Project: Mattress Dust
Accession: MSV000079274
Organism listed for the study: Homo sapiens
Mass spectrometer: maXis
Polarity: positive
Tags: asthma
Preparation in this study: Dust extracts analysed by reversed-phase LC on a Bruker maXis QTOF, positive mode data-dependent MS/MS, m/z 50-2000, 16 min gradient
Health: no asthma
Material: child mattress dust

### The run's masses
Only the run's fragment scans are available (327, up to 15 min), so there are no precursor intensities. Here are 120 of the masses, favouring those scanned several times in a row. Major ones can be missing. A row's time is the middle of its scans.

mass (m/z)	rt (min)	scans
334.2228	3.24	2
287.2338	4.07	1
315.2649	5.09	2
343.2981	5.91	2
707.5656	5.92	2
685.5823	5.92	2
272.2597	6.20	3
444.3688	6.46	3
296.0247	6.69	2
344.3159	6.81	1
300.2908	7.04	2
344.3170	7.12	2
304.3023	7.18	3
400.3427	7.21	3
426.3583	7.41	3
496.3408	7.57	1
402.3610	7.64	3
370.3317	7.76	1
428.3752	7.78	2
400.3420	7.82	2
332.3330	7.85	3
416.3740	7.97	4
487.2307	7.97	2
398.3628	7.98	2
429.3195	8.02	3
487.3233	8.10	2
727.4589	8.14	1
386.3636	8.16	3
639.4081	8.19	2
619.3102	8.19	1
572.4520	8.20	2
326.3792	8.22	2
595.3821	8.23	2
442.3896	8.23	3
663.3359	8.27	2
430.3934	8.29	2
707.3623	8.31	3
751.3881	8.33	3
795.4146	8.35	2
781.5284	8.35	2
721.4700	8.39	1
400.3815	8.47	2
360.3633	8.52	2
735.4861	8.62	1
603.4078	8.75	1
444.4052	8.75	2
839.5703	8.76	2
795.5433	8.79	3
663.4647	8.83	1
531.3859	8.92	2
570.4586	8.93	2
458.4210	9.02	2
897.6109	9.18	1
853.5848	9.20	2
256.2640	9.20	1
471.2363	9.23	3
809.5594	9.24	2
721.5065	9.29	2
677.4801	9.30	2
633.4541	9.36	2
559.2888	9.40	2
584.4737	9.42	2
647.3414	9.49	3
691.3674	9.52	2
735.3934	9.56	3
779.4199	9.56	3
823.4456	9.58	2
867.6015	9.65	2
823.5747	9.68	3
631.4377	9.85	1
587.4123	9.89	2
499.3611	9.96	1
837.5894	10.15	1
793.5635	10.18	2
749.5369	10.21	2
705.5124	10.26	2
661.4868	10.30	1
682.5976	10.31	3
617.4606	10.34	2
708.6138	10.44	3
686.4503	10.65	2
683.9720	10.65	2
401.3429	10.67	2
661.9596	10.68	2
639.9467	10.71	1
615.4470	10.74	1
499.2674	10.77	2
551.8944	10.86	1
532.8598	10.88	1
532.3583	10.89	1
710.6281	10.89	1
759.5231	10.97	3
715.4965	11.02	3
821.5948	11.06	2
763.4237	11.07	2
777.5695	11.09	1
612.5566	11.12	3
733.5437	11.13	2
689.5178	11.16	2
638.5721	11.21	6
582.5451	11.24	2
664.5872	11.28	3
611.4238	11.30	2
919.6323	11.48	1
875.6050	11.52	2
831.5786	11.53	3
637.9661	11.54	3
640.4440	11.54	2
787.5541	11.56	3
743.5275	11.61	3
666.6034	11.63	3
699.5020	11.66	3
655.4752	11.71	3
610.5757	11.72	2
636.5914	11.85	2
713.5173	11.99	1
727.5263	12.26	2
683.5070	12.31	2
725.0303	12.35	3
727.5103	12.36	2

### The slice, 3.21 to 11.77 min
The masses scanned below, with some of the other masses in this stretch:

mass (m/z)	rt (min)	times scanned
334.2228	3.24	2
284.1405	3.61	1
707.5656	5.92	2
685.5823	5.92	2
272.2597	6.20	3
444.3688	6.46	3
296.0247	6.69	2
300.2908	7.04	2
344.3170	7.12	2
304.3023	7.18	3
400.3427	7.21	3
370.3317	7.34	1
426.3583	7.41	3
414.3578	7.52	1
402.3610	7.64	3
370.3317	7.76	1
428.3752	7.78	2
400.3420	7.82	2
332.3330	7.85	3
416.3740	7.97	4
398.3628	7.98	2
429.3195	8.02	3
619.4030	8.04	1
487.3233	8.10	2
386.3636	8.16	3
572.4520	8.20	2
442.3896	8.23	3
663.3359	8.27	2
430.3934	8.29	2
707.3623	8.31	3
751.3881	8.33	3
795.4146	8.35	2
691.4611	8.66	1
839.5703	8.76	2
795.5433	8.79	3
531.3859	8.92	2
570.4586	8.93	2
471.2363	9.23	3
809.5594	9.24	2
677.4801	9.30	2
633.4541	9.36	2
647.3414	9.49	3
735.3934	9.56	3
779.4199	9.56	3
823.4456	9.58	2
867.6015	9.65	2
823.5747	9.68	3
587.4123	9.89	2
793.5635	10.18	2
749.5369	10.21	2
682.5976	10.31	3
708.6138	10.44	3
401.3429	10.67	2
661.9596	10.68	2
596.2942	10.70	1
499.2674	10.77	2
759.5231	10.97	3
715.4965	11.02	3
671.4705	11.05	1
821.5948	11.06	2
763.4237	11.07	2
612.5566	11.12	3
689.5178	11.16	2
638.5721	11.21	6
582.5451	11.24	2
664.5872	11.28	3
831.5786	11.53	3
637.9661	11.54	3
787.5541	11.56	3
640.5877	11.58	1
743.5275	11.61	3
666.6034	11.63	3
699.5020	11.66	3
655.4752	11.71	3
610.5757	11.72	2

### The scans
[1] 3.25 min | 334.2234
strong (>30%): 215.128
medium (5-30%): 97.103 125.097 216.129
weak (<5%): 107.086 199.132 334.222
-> Candidate ion formulas, none certain: C16H32NO6+, score 0.50. Under C16H32NO6+: assigned product ions: 215.128 C11H19O4+, 125.097 C8H13O+, 97.103 C7H13+. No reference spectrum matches.

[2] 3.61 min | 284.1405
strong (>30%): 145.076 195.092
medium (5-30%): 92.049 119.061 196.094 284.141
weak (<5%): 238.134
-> Ion C16H18N3O2+, likely [M+H]+ of C16H17N3O2; structure open.
Assigned peaks: 92.049 = C6H6N+; 119.061 = C7H7N2+; 145.076 = C9H9N2+; 195.092 = C13H11N2+ loss of C3H7NO2; 238.134 = C15H16N3+ loss of CH2O2; 284.141 = C16H18N3O2+ precursor
Structure candidates for C16H17N3O2 [M+H]+, most likely first: CC(N=C(Nc1ccccc1)Nc1ccccc1)C(=O)O (in silico) 0.20; none of these 0.80

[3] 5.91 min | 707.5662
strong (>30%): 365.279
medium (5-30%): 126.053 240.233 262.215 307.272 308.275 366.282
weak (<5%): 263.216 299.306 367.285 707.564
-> The ion is C38H76N4NaO6+.
Assigned peaks: 240.233 = C15H30NO+; 299.306 = C18H39N2O+; 707.564 = C38H76N4NaO6+ precursor

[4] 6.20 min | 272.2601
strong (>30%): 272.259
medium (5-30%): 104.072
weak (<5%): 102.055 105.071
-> The ion is C16H34NO2+.
Assigned peaks: 102.055 = C4H8NO2+; 104.072 = C4H10NO2+; 105.071 = C8H9+; 272.259 = C16H34NO2+ precursor

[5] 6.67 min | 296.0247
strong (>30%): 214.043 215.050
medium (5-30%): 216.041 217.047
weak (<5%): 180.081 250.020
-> [M+H]+ of C14H11Cl2NO2, probably Diclofenac, O=C(O)Cc1ccccc1Nc1c(Cl)cccc1Cl. Class: Benzene and substituted derivatives.
Assigned peaks: 214.043 = C13H9ClN+ loss of CH3ClO2
Structure candidates for C14H11Cl2NO2 [M+H]+, most likely first: Diclofenac, O=C(O)Cc1ccccc1Nc1c(Cl)cccc1Cl 0.89; 2-[3-amino-2-(2,6-dichlorophenyl)phenyl]acetic acid, Nc1cccc(CC(=O)O)c1-c1c(Cl)cccc1Cl 0.05; none of these 0.06

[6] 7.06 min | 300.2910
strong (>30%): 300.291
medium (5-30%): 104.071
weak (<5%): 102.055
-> The ion is C18H38NO2+. Class: Carboxylic acids and derivatives.
Assigned peaks: 102.055 = C4H8NO2+; 104.071 = C4H10NO2+; 300.291 = C18H38NO2+ precursor

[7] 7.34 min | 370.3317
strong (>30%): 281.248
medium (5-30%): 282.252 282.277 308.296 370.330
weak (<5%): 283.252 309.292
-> Ion C22H44NO3+, likely [M]+ of C22H44NO3; structure open.
Assigned peaks: 281.248 = C18H33O2+ loss of C4H11NO; 282.277 = C18H36NO+ loss of C4H8O2; 308.296 = C20H38NO+ loss of C2H6O2; 370.330 = C22H44NO3+ precursor
Structure candidates for C22H44NO3 [M]+, most likely first: CCCCCCC=CCCCCCCCC(=O)OCC[N+](C)(C)CCO (in silico) 0.19; none of these 0.81

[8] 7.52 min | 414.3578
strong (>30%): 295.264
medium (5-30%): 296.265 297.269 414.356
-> Best ion formula, uncertain: C24H48NO4+.
Assigned peaks: 295.264 = C19H35O2+; 414.356 = C24H48NO4+ precursor
Structure candidates for C24H48NO4 [M]+, most likely first: 2-(3-acetyloxyheptadecanoyloxy)ethyl-trimethylazanium, CCCCCCCCCCCCCCC(CC(=O)OCC[N+](C)(C)C)OC(C)=O 0.12; none of these 0.88

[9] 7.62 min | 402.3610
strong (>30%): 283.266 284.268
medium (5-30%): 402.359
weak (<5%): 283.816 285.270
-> The ion is C23H48NO4+. A better scan would help confirm this. Some main peaks are unassigned, so the spectrum may be mixed.

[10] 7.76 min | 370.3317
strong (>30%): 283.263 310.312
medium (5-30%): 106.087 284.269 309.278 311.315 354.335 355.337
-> Ion C22H44NO3+, likely [M+H]+ of C22H43NO3; structure open.
Assigned peaks: 106.087 = C4H12NO2+; 283.263 = C18H35O2+ loss of C4H9NO; 309.278 = C20H37O2+ loss of C2H7NO; 310.312 = C20H40NO+ loss of C2H4O2

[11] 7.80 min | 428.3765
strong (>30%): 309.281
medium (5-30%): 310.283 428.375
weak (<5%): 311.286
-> [M]+ of C25H50NO4; a weak lead is CCCCCCCCC=CCCCCCCCC(=O)OCC[N+](C)(CCO)CCO or something close to it.
Assigned peaks: 309.281 = C20H37O2+; 428.375 = C25H50NO4+ precursor

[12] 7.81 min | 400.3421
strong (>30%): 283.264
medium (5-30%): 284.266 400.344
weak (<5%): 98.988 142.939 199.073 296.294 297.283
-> Best ion formula, uncertain: C23H46NO4+. A better scan would help confirm this.
Assigned peaks: 283.264 = C18H35O2+; 400.344 = C23H46NO4+ precursor

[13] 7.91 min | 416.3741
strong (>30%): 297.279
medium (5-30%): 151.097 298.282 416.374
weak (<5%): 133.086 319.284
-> The ion is C24H50NO4+. A better scan would help confirm this.
Assigned peaks: 151.097 = C6H15O4+; 297.279 = C19H37O2+; 416.374 = C24H50NO4+ precursor

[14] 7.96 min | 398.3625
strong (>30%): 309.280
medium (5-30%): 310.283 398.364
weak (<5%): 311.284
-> [M]+ of C24H48NO3; a weak lead is CCCCCCCCC=CCCCCCCCC(=O)OCC[N+](C)(C)CCO or something close to it.
Assigned peaks: 309.280 = C20H37O2+ loss of C4H11NO; 398.364 = C24H48NO3+ precursor

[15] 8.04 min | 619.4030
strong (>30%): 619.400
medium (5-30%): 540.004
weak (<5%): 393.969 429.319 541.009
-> Best ion formula, uncertain: C30H60NaO11+. A better scan would help confirm this.

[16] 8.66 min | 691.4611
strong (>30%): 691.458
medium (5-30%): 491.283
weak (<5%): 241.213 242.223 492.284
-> Ion C34H68NaO12+, likely [M+Na]+ of C34H68O12; structure open. This ion alone may not settle the call.
Assigned peaks: 491.283 = C22H44NaO10+; 691.458 = C34H68NaO12+ precursor

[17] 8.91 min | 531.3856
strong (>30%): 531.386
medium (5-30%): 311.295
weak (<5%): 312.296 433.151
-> Ion C27H56NaO8+, likely [M+Na]+ of C27H56O8; structure open. This ion alone may not settle the call.
Assigned peaks: 311.295 = C20H39O2+; 531.386 = C27H56NaO8+ precursor

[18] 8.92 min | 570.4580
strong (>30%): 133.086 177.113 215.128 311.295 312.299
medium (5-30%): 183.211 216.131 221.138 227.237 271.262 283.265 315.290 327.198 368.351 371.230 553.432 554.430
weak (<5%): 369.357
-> Ion C29H64NO9+, likely [M+NH4]+ of C29H60O9; structure open. A better scan would help confirm this.
Assigned peaks: 133.086 = C6H13O3+; 177.113 = C8H17O4+; 183.211 = C13H27+; 215.128 = C11H19O4+; 221.138 = C10H21O5+; 227.237 = C15H31O+; 271.262 = C17H35O2+; 283.265 = C18H35O2+; 311.295 = C20H39O2+; 327.198 = C14H31O8+; 371.230 = C16H35O9+; 553.432 = C29H61O9+ loss of NH3; 554.430 = C28H60NO9+ loss of CH4
Structure candidates for C29H60O9 [M+NH4]+, most likely first: CCCCCCCCCCCCCOCCOCCOCCOCCOCCOCCOCCOCCO 0.25; CC(C)CCCCCCCCCCOCCOCCOCCOCCOCCOCCOCCOCCO 0.09; none of these 0.66

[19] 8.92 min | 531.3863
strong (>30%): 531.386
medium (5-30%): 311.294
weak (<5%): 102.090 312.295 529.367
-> Ion C27H56NaO8+, likely [M+Na]+ of C27H56O8; structure open. This ion alone may not settle the call.
Assigned peaks: 311.294 = C20H39O2+; 531.386 = C27H56NaO8+ precursor

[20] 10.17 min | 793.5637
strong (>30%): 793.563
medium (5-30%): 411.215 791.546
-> Best ion formula, uncertain: C40H82NaO13+. This ion alone may not settle the call.

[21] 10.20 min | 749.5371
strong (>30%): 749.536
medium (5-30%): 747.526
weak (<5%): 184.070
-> The ion is C38H78NaO12+. This ion alone may not settle the call.

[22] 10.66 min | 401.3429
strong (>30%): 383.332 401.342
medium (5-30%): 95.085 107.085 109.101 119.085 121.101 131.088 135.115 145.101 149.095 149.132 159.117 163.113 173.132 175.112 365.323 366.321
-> The ion is C27H45O2+.
Assigned peaks: 95.085 = C7H11+; 107.085 = C8H11+; 109.101 = C8H13+; 119.085 = C9H11+; 121.101 = C9H13+; 135.115 = C10H15+; 145.101 = C11H13+; 149.095 = C10H13O+; 149.132 = C11H17+; 159.117 = C12H15+; 163.113 = C11H15O+; 173.132 = C13H17+; 175.112 = C12H15O+; 365.323 = C27H41+ loss of 2 H2O; 383.332 = C27H43O+ loss of H2O; 401.342 = C27H45O2+ precursor
Structure candidates for C27H44O2 [M+H]+, most likely first: 7-Oxocholesterol, CC(C)CCCC(C)C1CCC2C3C(=O)C=C4CC(O)CCC4(C)C3CCC12C 0.50; alfacalcidol, C=C1C(=CC=C2CCCC3(C)C2CCC3C(C)CCCC(C)C)CC(O)CC1O 0.08; Colestolone, CC(C)CCCC(C)C1CC(=O)C2=C3CCC4CC(O)CCC4(C)C3CCC21C 0.04; none of these 0.38

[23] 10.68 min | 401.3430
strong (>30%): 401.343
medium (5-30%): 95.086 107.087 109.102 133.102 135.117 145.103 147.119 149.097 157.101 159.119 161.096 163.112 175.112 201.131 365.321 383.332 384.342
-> C27H44O2, [M+H]+: 7-Oxocholesterol or an isomer (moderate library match). C12C(=O)C=C3CC(O)CCC3(C)C1CCC1(C)C(C(C)CCCC(C)C)CCC21 The isomer Calcidiol (C=C1CCC(O)CC1=CC=C1CCCC2(C)C1CCC2C(C)CCCC(C)(C)O) fits about as well.
Assigned peaks: 95.086 = C7H11+; 107.087 = C8H11+; 109.102 = C8H13+; 133.102 = C10H13+; 135.117 = C10H15+; 145.103 = C11H13+; 147.119 = C11H15+; 149.097 = C10H13O+; 157.101 = C12H13+; 161.096 = C11H13O+; 163.112 = C11H15O+; 175.112 = C12H15O+; 365.321 = C27H41+ loss of 2 H2O; 383.332 = C27H43O+ loss of H2O; 401.343 = C27H45O2+ precursor

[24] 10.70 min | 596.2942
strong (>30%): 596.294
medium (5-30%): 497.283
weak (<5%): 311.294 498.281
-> Best ion formula, uncertain: C30H43N3NaO8+.
Assigned peaks: 311.294 = C20H39O2+; 596.294 = C30H43N3NaO8+ precursor

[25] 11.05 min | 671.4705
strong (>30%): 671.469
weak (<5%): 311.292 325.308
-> Best ion formula, uncertain: C37H67O10+.
Assigned peaks: 311.292 = C20H39O2+; 325.308 = C21H41O2+; 671.469 = C37H67O10+ precursor

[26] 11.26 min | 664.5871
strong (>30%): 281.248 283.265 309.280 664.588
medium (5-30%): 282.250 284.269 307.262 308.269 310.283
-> Best ion formula, uncertain: C41H78NO5+.
Assigned peaks: 281.248 = C18H33O2+; 283.265 = C18H35O2+; 307.262 = C20H35O2+; 309.280 = C20H37O2+; 664.588 = C41H78NO5+ precursor

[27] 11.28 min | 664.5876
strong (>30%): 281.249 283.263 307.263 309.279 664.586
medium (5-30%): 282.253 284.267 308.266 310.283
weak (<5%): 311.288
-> Best ion formula, uncertain: C41H78NO5+.
Assigned peaks: 281.249 = C18H33O2+; 283.263 = C18H35O2+; 307.263 = C20H35O2+; 309.279 = C20H37O2+; 664.586 = C41H78NO5+ precursor

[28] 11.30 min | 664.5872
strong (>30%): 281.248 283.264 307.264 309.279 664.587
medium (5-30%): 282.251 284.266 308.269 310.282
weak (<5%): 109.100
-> Best ion formula, uncertain: C41H78NO5+.
Assigned peaks: 109.100 = C8H13+; 281.248 = C18H33O2+; 283.264 = C18H35O2+; 307.264 = C20H35O2+; 309.279 = C20H37O2+; 664.587 = C41H78NO5+ precursor

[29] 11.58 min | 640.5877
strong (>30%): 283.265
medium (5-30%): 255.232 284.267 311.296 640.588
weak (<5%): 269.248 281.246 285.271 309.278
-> Best ion formula, uncertain: C39H78NO5+.
Assigned peaks: 255.232 = C16H31O2+; 283.265 = C18H35O2+; 311.296 = C20H39O2+; 640.588 = C39H78NO5+ precursor

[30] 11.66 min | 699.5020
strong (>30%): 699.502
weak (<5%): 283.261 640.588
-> Best ion formula, uncertain: C39H71O10+.
Assigned peaks: 283.261 = C18H35O2+; 699.502 = C39H71O10+ precursor

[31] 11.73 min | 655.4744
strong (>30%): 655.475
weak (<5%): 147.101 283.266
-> Best ion formula, uncertain: C37H67O9+.
Assigned peaks: 147.101 = C7H15O3+; 283.266 = C18H35O2+; 655.475 = C37H67O9+ precursor

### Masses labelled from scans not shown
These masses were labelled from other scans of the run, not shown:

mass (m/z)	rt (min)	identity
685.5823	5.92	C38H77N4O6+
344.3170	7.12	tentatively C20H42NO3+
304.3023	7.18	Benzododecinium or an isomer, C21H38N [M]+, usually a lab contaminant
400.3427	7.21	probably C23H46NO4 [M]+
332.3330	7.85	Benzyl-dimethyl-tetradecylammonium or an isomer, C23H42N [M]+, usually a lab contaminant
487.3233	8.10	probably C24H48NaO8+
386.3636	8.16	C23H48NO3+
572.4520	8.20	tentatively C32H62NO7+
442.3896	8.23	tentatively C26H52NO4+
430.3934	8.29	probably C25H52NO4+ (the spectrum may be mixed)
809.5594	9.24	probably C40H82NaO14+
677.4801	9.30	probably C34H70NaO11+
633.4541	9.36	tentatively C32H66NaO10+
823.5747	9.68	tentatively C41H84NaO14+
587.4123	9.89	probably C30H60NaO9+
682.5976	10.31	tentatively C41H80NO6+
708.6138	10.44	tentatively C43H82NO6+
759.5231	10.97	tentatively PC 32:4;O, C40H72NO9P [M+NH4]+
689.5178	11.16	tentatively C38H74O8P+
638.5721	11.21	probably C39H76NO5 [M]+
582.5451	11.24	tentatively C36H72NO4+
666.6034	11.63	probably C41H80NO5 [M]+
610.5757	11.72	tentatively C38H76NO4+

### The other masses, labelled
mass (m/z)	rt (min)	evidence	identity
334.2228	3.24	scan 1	unassigned
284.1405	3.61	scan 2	probably C16H17N3O2 [M+H]+
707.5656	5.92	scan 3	C38H76N4NaO6+
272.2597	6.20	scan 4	C16H34NO2+
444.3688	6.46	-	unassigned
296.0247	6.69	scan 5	likely Diclofenac, C14H11Cl2NO2 [M+H]+
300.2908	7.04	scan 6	C18H38NO2+
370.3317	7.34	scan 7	probably C22H44NO3 [M]+
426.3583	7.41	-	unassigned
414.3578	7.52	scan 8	tentatively C24H48NO4+
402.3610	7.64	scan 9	probably C23H48NO4+ (the spectrum may be mixed)
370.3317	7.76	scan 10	probably C22H43NO3 [M+H]+
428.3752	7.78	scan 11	tentatively CCCCCCCCC=CCCCCCCCC(=O)OCC[N+](C)(CCO)CCO or an isomer, C25H50NO4 [M]+, usually a lab contaminant
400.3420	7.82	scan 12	tentatively C23H46NO4+
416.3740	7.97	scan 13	probably C24H50NO4+
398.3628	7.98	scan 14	tentatively CCCCCCCCC=CCCCCCCCC(=O)OCC[N+](C)(C)CCO or an isomer, C24H48NO3 [M]+, usually a lab contaminant
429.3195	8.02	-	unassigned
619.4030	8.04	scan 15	tentatively C30H60NaO11+
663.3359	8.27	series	probably an ethoxylated polymer, in a series 44.026 Da apart in neutral mass
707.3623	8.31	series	probably an ethoxylated polymer, in a series 44.026 Da apart in neutral mass
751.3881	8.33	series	probably an ethoxylated polymer, in a series 44.026 Da apart in neutral mass
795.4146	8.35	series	probably an ethoxylated polymer, in a series 44.026 Da apart in neutral mass
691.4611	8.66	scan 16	probably C34H68O12 [M+Na]+, in a PEG-type series, so probably a contaminant
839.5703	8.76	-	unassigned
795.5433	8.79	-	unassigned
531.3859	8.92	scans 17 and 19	probably C27H56O8 [M+Na]+
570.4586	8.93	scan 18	probably C29H60O9 [M+NH4]+
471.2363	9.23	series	probably an ethoxylated polymer, in a series 44.026 Da apart in neutral mass
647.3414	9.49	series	probably an ethoxylated polymer, in a series 44.026 Da apart in neutral mass
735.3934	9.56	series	probably an ethoxylated polymer, in a series 44.026 Da apart in neutral mass
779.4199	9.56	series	probably an ethoxylated polymer, in a series 44.026 Da apart in neutral mass
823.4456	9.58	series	probably an ethoxylated polymer, in a series 44.026 Da apart in neutral mass
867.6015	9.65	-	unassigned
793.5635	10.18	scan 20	tentatively C40H82NaO13+
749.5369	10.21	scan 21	probably C38H78NaO12+
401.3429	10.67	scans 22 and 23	tentatively 7-Oxocholesterol or an isomer, C27H44O2 [M+H]+
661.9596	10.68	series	probably an ethoxylated polymer, in a series 44.026 Da apart in neutral mass
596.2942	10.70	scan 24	tentatively C30H43N3NaO8+
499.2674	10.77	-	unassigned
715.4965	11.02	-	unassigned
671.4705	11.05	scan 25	tentatively C37H67O10+
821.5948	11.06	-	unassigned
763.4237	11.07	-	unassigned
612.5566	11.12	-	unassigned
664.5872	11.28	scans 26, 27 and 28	tentatively C41H78NO5+
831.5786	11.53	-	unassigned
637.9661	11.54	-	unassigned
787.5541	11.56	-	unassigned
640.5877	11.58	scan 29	tentatively C39H78NO5+
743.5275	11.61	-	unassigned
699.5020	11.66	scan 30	tentatively C39H71O10+
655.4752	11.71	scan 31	tentatively C37H67O9+